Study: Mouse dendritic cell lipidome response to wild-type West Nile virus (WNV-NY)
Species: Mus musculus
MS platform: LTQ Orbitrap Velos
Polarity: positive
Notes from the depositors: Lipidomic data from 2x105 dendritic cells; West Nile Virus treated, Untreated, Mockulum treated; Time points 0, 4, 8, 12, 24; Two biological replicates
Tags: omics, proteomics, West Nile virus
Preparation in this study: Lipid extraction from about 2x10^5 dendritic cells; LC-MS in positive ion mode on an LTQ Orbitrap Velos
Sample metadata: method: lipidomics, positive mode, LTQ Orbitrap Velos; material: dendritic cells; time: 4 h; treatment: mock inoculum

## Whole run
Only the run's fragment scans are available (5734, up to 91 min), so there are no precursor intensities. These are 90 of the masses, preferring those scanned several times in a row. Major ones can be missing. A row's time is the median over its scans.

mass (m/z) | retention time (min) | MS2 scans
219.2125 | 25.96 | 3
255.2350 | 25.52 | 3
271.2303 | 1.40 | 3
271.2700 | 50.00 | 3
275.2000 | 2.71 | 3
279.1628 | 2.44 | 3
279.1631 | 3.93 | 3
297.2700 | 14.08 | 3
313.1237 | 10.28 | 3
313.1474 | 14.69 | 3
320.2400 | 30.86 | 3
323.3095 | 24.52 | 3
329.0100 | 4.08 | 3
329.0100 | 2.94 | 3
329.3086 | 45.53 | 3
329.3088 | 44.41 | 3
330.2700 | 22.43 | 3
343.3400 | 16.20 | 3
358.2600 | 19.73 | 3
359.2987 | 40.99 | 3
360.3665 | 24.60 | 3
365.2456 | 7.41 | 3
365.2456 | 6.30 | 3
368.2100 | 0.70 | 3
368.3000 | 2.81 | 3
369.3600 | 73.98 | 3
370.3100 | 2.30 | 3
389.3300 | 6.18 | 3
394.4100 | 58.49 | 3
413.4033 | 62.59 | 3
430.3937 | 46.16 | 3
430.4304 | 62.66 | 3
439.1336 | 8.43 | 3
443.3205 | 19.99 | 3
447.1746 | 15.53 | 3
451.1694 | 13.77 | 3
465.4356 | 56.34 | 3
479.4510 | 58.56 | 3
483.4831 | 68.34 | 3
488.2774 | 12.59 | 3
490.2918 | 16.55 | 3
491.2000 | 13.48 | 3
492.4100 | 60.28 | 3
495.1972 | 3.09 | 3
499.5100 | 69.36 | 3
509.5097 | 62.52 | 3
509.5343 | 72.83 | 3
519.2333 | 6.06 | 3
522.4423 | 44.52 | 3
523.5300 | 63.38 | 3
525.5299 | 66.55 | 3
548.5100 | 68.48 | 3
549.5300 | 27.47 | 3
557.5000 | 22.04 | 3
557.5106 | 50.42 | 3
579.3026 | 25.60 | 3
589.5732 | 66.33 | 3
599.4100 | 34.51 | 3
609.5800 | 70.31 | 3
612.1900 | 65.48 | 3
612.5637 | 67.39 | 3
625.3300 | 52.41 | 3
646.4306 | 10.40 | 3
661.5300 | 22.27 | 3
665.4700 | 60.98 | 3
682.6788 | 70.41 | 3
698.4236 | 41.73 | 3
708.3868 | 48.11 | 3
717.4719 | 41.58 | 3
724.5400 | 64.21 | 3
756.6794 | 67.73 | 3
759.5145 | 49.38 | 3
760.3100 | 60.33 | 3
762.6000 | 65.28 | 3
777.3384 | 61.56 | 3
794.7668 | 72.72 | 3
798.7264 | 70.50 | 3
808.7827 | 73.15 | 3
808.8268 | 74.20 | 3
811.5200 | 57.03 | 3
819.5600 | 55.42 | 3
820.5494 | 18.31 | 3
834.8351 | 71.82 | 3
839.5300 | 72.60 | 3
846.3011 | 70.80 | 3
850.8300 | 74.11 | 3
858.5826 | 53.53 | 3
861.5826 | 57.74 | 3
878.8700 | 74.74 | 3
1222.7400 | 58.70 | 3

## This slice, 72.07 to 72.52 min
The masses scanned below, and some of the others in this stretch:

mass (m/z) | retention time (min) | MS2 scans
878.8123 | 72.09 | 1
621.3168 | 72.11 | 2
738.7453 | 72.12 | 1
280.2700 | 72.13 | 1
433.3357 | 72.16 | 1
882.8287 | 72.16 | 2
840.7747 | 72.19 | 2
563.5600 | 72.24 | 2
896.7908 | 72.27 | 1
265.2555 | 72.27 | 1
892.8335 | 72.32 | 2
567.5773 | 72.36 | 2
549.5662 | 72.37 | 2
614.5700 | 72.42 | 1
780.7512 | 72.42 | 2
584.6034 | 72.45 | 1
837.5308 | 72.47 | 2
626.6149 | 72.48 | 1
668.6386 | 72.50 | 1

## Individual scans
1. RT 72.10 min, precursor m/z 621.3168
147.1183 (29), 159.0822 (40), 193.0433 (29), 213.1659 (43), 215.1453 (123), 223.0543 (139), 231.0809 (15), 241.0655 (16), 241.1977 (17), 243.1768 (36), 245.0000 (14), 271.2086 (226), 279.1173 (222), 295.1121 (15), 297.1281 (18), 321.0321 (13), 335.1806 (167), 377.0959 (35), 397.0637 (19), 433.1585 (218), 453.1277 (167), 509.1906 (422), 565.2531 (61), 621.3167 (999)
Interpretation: Ion C33H51O7P2+, likely [M+H]+ of C33H50O7P2; structure open. (p = 0.96).
Annotated peaks:
  147.1183 = C11H15+
  159.0822 = C11H11O+
  213.1659 = C16H21+
  215.1453 = C15H19O+
  223.0543 = C11H12O3P+
  241.1977 = C18H25+
  243.1768 = C17H23O+
  271.2086 = C19H27O+
  279.1173 = C15H20O3P+
  297.1281 = C15H22O4P+
  377.0959 = C15H23O7P2+
  397.0637 = C17H19O7P2+
  433.1585 = C19H31O7P2+ (C14H20 lost)
  453.1277 = C21H27O7P2+ (C12H24 lost)
  509.1906 = C25H35O7P2+ (C8H16 lost)
  565.2531 = C29H43O7P2+ (C4H8 lost)
  621.3167 = C33H51O7P2+ (precursor)

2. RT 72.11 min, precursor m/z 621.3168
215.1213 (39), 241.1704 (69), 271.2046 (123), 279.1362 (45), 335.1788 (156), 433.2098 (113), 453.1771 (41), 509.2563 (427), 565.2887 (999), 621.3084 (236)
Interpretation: Ion C33H51O7P2+, likely [M+H]+ of C33H50O7P2; structure open. (p = 0.89). Likely class: Benzene and substituted derivatives. This scan alone may not settle the call.
Candidates for C33H50O7P2 [M+H]+, with the chance of each:
  CC(C)(C)c1ccc(OP2OCC3(CO2)COP(=O)(Oc2ccc(C(C)(C)C)cc2C(C)(C)C)OC3)c(C(C)(C)C)c1, p=0.29
  CC(C)(C)c1ccc(OP2(=O)OCC3(CO2)COP(=O)(c2ccc(C(C)(C)C)cc2C(C)(C)C)OC3)c(C(C)(C)C)c1 (in silico), p=0.03
  other, p=0.68
Annotated peaks:
  433.2098 = C24H35O3P2+ (C9H16O4 lost)
  565.2887 = C30H47O6P2+ (C3H4O lost)

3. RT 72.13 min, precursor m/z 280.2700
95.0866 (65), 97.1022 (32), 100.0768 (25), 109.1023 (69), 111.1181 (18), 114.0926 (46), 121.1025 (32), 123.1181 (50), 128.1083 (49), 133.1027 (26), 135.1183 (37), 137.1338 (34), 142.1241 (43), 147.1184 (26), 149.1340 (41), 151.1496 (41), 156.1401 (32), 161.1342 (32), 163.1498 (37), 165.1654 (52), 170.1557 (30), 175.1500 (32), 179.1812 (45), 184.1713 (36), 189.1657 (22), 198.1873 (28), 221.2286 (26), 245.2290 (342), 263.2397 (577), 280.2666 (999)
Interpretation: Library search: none. No confident formula.

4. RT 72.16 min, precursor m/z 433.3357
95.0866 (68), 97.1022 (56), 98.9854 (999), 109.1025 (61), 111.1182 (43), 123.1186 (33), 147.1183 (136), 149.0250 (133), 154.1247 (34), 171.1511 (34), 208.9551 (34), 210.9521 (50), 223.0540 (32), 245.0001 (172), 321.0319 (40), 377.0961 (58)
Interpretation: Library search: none. No confident formula. Fragments with one fitting formula: 147.1183 C11H15+, 109.1025 C8H13+, 97.1022 C7H13+, 95.0866 C7H11+.

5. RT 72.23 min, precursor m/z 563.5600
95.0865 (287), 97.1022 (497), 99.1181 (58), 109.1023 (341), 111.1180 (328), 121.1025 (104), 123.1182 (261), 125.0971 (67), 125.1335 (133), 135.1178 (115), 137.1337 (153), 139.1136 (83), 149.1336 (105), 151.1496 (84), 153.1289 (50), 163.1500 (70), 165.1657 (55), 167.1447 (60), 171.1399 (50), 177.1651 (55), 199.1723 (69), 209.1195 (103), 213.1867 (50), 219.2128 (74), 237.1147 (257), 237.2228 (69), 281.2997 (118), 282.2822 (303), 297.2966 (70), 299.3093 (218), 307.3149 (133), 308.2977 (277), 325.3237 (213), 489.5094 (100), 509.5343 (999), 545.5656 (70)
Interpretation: Ion C36H71N2O2+, likely [M+H]+ of C36H70N2O2; structure open. (p = 0.79).
Annotated peaks:
  95.0865 = C7H11+
  97.1022 = C7H13+
  99.1181 = C7H15+
  109.1023 = C8H13+
  111.1180 = C8H15+
  121.1025 = C9H13+
  123.1182 = C9H15+
  125.0971 = C8H13O+
  125.1335 = C9H17+
  135.1178 = C10H15+
  137.1337 = C10H17+
  139.1136 = C9H15O+
  149.1336 = C11H17+
  151.1496 = C11H19+
  153.1289 = C10H17O+
  163.1500 = C12H19+
  165.1657 = C12H21+
  167.1447 = C11H19O+
  171.1399 = C10H19O2+
  177.1651 = C13H21+
  199.1723 = C12H23O2+
  213.1867 = C13H25O2+
  219.2128 = C16H27+
  237.2228 = C16H29O+
  281.2997 = C18H37N2+
  282.2822 = C18H36NO+
  299.3093 = C18H39N2O+
  307.3149 = C20H39N2+
  308.2977 = C20H38NO+
  325.3237 = C20H41N2O+
  489.5094 = C34H65O+ (C2H6N2O lost)
  509.5343 = C34H69O2+ (C2H2N2 lost)

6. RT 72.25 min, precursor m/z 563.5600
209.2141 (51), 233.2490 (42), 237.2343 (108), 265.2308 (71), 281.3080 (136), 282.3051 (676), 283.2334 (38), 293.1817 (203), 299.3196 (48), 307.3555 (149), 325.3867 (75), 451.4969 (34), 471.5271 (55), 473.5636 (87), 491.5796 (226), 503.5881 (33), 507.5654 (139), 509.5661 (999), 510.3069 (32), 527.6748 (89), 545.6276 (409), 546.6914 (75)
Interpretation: Best ion formula, uncertain: C36H71N2O2+. This scan alone may not settle the call.

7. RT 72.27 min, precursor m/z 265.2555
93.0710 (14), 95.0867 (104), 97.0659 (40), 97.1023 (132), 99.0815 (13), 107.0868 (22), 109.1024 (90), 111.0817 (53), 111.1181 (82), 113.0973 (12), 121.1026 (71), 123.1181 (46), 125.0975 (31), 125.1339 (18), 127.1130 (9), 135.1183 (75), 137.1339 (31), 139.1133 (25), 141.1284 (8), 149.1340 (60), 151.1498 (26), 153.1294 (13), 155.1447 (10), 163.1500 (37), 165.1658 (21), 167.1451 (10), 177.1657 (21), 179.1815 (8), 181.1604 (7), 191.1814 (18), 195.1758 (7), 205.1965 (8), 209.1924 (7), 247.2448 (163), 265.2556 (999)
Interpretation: Ion formula C18H33O+; adduct and structure open. (p = 1.00).
Annotated peaks:
  93.0710 = C7H9+ (C11H24O lost)
  95.0867 = C7H11+ (C11H22O lost)
  97.0659 = C6H9O+ (C12H24 lost)
  97.1023 = C7H13+ (C11H20O lost)
  99.0815 = C6H11O+ (C12H22 lost)
  107.0868 = C8H11+ (C10H22O lost)
  109.1024 = C8H13+ (C10H20O lost)
  111.0817 = C7H11O+ (C11H22 lost)
  111.1181 = C8H15+ (C10H18O lost)
  113.0973 = C7H13O+ (C11H20 lost)
  121.1026 = C9H13+ (C9H20O lost)
  123.1181 = C9H15+ (C9H18O lost)
  125.0975 = C8H13O+ (C10H20 lost)
  125.1339 = C9H17+ (C9H16O lost)
  127.1130 = C8H15O+ (C10H18 lost)
  135.1183 = C10H15+ (C8H18O lost)
  137.1339 = C10H17+ (C8H16O lost)
  139.1133 = C9H15O+ (C9H18 lost)
  141.1284 = C9H17O+ (C9H16 lost)
  149.1340 = C11H17+ (C7H16O lost)
  151.1498 = C11H19+ (C7H14O lost)
  153.1294 = C10H17O+ (C8H16 lost)
  155.1447 = C10H19O+ (C8H14 lost)
  163.1500 = C12H19+ (C6H14O lost)
  165.1658 = C12H21+ (C6H12O lost)
  167.1451 = C11H19O+ (C7H14 lost)
  177.1657 = C13H21+ (C5H12O lost)
  179.1815 = C13H23+ (C5H10O lost)
  181.1604 = C12H21O+ (C6H12 lost)
  191.1814 = C14H23+ (C4H10O lost)
  195.1758 = C13H23O+ (C5H10 lost)
  205.1965 = C15H25+ (C3H8O lost)
  209.1924 = C14H25O+ (C4H8 lost)
  247.2448 = C18H31+ (H2O lost)
  265.2556 = C18H33O+ (precursor)

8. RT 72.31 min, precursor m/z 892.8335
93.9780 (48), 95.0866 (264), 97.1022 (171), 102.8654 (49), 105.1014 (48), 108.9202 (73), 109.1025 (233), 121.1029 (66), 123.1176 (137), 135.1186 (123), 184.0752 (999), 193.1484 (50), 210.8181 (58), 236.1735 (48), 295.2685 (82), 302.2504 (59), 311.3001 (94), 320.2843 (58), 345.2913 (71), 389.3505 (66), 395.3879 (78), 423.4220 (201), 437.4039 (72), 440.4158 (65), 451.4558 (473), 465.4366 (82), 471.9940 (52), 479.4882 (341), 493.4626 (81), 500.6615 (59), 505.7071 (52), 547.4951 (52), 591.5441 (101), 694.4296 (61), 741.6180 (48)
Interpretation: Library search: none. No confident formula. Fragments with one fitting formula: 135.1186 C10H15+, 123.1176 C9H15+, 121.1029 C9H13+, 109.1025 C8H13+, 97.1022 C7H13+, 95.0866 C7H11+.

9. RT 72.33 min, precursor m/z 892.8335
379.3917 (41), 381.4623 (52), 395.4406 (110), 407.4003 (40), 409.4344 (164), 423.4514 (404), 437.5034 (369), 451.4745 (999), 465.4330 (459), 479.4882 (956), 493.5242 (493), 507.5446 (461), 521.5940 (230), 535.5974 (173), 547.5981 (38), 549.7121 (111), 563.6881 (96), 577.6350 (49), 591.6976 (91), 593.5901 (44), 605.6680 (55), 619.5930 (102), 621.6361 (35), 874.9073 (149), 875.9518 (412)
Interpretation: Best ion formula, uncertain: C56H110NO6+. This scan alone may not settle the call. (p = 0.68).
Annotated peaks:
  465.4330 = C30H57O3+
  479.4882 = C32H63O2+
  577.6350 = C40H81O+
  593.5901 = C39H77O3+
  605.6680 = C42H85O+

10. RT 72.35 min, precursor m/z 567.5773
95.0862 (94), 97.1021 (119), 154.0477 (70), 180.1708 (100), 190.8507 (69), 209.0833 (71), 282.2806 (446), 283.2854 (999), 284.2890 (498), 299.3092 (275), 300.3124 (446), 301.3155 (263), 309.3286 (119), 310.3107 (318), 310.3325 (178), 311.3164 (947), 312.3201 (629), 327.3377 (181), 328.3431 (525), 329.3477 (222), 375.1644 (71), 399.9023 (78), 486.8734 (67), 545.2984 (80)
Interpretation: Best ion formula, uncertain: C36H73N2O2+. What was isolated is the M+2 isotope of that ion.

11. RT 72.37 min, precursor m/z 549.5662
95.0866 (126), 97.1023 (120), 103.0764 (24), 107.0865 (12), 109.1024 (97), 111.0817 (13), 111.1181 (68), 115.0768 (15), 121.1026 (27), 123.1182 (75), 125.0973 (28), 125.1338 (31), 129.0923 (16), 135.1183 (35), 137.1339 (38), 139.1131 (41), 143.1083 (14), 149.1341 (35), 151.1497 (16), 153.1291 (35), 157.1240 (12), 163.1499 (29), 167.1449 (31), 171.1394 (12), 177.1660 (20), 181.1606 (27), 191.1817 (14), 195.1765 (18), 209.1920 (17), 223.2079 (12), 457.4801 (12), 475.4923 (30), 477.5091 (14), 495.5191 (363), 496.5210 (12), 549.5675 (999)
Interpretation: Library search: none. Ranked ion formulas (unconfirmed): C37H73O2+, score 0.72. If C37H73O2+: assigned product ions: 495.5191 C33H67O2+, 475.4923 C33H63O+, 209.1920 C14H25O+, 195.1765 C13H23O+, 181.1606 C12H21O+, 177.1660 C13H21+, 167.1449 C11H19O+, 163.1499 C12H19+, 153.1291 C10H17O+, 151.1497 C11H19+, 149.1341 C11H17+, 139.1131 C9H15O+, 137.1339 C10H17+, 135.1183 C10H15+, 129.0923 C7H13O2+, 125.1338 C9H17+, 125.0973 C8H13O+, 123.1182 C9H15+, 121.1026 C9H13+, 115.0768 C6H11O2+, 111.1181 C8H15+, 109.1024 C8H13+, 103.0764 C5H11O2+, 97.1023 C7H13+, 95.0866 C7H11+.

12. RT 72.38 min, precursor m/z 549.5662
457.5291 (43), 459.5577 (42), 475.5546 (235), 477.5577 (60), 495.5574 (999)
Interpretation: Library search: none. Ranked ion formulas (unconfirmed): C37H73O2+, score 0.15.

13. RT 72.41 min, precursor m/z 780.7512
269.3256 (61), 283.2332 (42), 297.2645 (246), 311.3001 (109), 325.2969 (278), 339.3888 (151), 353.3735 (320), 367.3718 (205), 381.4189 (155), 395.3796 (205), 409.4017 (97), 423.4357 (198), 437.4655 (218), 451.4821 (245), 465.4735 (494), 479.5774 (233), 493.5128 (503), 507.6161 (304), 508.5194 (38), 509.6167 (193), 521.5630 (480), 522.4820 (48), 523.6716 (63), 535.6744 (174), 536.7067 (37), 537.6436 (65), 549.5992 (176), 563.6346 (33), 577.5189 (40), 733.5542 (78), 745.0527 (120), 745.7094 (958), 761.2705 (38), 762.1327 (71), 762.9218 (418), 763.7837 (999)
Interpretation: Best ion formula, uncertain: C49H98NO5+.

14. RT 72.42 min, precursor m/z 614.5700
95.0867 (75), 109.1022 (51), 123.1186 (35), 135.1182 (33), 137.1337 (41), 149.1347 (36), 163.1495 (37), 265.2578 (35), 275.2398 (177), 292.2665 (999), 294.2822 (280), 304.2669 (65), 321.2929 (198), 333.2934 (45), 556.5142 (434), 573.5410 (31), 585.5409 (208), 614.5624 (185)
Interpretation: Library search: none. No confident formula. Fragments with one fitting formula: 109.1022 C8H13+, 95.0867 C7H11+.

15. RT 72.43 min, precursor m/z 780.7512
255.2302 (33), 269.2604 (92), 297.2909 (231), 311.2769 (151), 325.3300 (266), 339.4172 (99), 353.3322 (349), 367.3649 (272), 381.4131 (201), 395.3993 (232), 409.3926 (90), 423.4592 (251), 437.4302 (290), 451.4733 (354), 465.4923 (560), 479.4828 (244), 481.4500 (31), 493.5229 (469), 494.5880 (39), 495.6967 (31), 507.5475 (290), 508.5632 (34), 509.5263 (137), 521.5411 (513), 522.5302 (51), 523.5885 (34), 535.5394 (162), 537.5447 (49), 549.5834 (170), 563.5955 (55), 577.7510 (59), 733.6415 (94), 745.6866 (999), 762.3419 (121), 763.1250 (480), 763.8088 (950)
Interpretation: Best ion formula, uncertain: C49H98NO5+. This scan alone may not settle the call.

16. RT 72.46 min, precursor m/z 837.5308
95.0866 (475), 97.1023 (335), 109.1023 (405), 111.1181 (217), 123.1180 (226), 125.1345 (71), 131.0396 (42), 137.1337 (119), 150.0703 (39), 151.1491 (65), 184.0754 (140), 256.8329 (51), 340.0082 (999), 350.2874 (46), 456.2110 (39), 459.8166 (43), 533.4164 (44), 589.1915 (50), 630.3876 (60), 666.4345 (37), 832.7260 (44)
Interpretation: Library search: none. No confident formula. Fragments with one fitting formula: 137.1337 C10H17+, 125.1345 C9H17+, 123.1180 C9H15+, 111.1181 C8H15+, 109.1023 C8H13+, 97.1023 C7H13+, 95.0866 C7H11+.

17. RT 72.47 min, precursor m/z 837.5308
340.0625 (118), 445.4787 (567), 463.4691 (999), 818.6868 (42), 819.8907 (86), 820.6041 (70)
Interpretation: Best ion formula, uncertain: C46H74N2NaO10+. (p = 0.57).
Annotated peaks:
  463.4691 = C30H59N2O+

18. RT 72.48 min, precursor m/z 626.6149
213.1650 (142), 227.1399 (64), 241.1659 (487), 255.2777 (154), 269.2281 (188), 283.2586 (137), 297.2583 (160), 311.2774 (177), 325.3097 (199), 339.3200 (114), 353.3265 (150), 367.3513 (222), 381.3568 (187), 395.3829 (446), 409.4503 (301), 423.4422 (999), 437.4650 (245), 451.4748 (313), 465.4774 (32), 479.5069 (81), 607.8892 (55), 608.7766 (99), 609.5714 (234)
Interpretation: Reads as inorganic or metal-containing ion. This scan alone may not settle the call. (p = 0.67)

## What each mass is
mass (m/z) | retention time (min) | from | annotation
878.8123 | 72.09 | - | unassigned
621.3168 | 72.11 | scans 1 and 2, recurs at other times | probably C33H50O7P2 [M+H]+ (perhaps background, or a peak's tail)
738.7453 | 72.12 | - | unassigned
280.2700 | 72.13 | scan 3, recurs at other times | unassigned (perhaps background, or a peak's tail)
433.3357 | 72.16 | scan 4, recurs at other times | unassigned (perhaps background, or a peak's tail)
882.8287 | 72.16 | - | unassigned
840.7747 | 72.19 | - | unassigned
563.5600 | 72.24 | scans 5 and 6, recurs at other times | probably C36H70N2O2 [M+H]+ (perhaps background, or a peak's tail)
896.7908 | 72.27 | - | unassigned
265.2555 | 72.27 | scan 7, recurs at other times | C18H33O+ (perhaps background, or a peak's tail)
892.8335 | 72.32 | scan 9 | tentatively C56H110NO6+
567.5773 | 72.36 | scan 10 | perhaps an isotope peak of C36H73N2O2+
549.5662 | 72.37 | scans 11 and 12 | unassigned
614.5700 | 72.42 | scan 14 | unassigned
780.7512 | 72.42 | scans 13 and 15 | tentatively C49H98NO5+
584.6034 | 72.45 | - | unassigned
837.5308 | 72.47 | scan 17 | tentatively C46H74N2NaO10+
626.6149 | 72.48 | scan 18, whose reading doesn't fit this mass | unassigned
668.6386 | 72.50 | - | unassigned